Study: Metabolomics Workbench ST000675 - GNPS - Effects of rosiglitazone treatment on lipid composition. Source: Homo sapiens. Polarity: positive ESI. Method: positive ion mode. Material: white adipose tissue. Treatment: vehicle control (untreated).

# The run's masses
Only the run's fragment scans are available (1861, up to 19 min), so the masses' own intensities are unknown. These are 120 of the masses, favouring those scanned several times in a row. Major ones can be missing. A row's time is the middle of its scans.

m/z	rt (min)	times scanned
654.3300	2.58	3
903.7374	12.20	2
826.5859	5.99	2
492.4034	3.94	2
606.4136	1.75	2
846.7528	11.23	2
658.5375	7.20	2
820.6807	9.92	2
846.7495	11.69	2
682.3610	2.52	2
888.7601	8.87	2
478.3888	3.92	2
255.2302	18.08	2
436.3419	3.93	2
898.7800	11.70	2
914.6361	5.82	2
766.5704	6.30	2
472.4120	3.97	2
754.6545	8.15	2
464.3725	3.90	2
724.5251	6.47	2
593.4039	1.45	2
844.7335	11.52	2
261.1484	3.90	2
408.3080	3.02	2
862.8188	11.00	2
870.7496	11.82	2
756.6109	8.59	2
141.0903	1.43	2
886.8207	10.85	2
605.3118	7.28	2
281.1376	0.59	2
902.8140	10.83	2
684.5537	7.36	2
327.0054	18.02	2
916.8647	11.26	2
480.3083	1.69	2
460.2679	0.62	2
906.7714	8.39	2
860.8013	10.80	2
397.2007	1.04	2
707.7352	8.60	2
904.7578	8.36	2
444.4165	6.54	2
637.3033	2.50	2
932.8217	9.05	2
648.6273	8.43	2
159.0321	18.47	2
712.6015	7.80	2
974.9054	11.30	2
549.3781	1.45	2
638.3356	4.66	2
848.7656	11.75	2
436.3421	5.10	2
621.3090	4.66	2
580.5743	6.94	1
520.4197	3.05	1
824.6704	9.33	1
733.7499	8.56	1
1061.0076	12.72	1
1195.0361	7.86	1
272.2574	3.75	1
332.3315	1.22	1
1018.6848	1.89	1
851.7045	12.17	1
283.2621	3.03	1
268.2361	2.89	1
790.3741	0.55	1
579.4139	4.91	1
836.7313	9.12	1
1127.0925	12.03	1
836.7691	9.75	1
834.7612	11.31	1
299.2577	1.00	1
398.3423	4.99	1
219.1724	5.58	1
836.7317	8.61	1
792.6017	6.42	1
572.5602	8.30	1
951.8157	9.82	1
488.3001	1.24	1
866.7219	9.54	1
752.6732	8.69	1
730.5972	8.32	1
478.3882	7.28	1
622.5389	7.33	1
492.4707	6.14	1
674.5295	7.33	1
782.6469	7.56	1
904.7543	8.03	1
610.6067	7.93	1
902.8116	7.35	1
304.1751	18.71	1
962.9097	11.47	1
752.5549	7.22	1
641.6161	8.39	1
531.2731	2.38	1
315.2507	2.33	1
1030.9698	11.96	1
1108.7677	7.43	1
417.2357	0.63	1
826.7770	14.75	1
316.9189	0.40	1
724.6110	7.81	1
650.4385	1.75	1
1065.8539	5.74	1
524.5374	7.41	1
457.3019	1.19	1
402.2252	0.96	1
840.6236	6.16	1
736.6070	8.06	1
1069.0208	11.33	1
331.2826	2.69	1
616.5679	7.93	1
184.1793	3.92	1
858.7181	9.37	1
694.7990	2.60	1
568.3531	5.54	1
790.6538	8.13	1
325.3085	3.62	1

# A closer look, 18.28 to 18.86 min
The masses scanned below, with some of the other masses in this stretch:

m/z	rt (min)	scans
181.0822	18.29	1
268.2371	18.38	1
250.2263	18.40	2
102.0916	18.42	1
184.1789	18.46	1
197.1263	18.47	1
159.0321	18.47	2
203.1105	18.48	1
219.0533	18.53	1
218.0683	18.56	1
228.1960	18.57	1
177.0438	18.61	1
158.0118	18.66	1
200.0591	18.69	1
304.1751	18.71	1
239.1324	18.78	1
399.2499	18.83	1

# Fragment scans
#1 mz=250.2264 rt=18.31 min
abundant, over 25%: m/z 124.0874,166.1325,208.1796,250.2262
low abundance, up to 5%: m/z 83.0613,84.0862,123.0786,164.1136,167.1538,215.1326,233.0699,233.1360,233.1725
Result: Ion C15H28N3+, likely [M+H]+ of C15H27N3; structure open.
Fragment ions: 124.0874 C6H10N3+; 166.1325 C9H16N3+; 167.1538 C10H19N2+; 208.1796 C12H22N3+; 250.2262 precursor

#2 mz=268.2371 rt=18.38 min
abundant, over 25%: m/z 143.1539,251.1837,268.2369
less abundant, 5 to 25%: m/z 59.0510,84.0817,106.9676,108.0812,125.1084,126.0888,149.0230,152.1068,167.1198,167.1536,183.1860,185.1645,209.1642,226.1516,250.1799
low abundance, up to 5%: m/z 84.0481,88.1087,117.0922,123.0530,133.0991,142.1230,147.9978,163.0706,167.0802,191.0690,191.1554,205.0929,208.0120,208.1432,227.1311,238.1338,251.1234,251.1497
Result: Ion formula probably C15H30N3O+. This ion alone may not settle the call.
Fragment ions: 84.0817 C5H10N+; 108.0812 C7H10N+; 125.1084 C7H13N2+; 142.1230 C8H16NO+; 143.1539 C8H19N2+; 152.1068 C9H14NO+; 167.1536 C10H19N2+; 183.1860 C11H23N2+; 185.1645 C10H21N2O+; 191.1554 C12H19N2+; 209.1642 C12H21N2O+; 268.2369 precursor

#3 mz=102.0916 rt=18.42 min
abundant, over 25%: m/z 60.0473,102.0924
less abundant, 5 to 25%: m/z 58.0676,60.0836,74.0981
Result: Ion formula probably C5H12NO+.

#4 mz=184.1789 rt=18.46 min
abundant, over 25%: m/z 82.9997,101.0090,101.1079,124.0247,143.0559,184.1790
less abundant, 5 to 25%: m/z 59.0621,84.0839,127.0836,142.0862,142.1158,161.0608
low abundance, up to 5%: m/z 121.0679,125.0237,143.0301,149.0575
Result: Ion formula probably C10H22N3+. This spectrum alone may not be enough to confirm it. Much of the strong signal is not assigned to this ion.

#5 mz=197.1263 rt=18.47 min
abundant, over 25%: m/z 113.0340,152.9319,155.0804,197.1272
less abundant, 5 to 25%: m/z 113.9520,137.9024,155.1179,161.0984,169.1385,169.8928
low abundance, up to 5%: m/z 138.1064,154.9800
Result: Ion formula probably C10H17N2O2+. A better scan would help confirm this.
Fragment ions: 113.0340 C4H5N2O2+; 155.0804 C7H11N2O2+; 155.1179 C8H15N2O+; 197.1272 precursor

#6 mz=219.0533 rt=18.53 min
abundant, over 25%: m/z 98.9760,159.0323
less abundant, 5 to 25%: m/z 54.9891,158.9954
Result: Likely metal adduct ion.

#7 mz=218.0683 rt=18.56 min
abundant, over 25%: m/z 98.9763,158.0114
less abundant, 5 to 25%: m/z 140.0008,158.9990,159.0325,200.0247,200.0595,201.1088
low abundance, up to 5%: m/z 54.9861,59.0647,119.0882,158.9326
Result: Likely calcium adduct ion: CaC7H16NO4+.

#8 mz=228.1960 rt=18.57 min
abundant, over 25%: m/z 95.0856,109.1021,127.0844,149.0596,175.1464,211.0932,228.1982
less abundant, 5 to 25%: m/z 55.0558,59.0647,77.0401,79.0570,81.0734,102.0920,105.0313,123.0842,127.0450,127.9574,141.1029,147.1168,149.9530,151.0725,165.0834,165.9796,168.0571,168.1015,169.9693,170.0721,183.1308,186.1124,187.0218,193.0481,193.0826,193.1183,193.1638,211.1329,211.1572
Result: By mass alone: 109.1021 C8H13+, 102.0920 C5H12NO+, 95.0856 C7H11+. No confident formula. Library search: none.

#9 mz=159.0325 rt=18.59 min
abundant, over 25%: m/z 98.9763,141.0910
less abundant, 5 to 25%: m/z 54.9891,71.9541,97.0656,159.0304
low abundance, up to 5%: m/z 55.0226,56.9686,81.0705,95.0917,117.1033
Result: Likely inorganic or metal-containing ion. A better scan would help confirm this.

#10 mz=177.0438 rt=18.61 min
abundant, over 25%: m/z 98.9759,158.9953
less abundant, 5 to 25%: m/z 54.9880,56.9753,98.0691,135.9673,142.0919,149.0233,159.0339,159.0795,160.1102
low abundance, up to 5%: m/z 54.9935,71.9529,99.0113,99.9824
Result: Likely metal adduct ion.

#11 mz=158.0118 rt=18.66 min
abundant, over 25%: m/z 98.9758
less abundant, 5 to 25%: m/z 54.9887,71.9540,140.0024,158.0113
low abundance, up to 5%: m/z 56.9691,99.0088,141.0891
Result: Likely inorganic or metal-containing ion.

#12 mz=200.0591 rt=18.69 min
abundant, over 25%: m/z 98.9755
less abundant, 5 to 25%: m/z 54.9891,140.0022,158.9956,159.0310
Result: Likely calcium adduct ion: CaC7H14NO3+.

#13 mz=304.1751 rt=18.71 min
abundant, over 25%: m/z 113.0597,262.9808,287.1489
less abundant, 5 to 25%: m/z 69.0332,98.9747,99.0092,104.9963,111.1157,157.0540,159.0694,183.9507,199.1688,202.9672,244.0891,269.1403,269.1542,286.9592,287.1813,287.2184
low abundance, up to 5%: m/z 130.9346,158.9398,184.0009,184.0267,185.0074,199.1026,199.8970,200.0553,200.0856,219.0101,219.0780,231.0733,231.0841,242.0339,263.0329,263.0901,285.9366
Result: Tentatively C=C(C)C(=O)OCCOCCOCCOC(=O)C(=C)C or a related isomer (C14H22O6, [M+NH4]+).
Ranked candidates for C14H22O6 [M+NH4]+: C=C(C)C(=O)OCCOCCOCCOC(=O)C(=C)C, p=0.40; none of these, p=0.60
Fragment ions: 69.0332 C4H5O+; 111.1157 C8H15+; 113.0597 C6H9O2+; 199.1688 C12H23O2+; 287.1489 C14H23O6+

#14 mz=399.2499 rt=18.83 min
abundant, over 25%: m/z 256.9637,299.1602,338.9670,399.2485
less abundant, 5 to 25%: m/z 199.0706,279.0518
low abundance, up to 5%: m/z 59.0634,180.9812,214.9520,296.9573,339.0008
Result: Ion formula probably C18H40O7P+. Much of the strong signal is not assigned to this ion.

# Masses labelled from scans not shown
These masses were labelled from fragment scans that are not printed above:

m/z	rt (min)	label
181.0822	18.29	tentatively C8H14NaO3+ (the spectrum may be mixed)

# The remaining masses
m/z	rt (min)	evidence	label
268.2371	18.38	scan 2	tentatively C15H30N3O+
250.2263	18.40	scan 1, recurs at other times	probably C15H27N3 [M+H]+ (perhaps background, or a peak's tail)
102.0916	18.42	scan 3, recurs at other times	tentatively C5H12NO+ (perhaps background, or a peak's tail)
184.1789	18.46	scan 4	tentatively C10H22N3+ (the spectrum may be mixed)
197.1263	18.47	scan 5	tentatively C10H17N2O2+
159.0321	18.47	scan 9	probably an inorganic or metal-containing ion
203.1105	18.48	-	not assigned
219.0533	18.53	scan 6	probably a metal adduct ion
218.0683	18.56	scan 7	probably a calcium adduct ion
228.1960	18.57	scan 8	not assigned
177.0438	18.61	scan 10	probably a metal adduct ion
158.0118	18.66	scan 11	probably an inorganic or metal-containing ion
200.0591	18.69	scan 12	probably a calcium adduct ion
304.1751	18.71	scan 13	tentatively C=C(C)C(=O)OCCOCCOCCOC(=O)C(=C)C or an isomer, C14H22O6 [M+NH4]+, usually a lab contaminant
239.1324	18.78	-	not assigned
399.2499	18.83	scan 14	tentatively C18H40O7P+ (the spectrum may be mixed)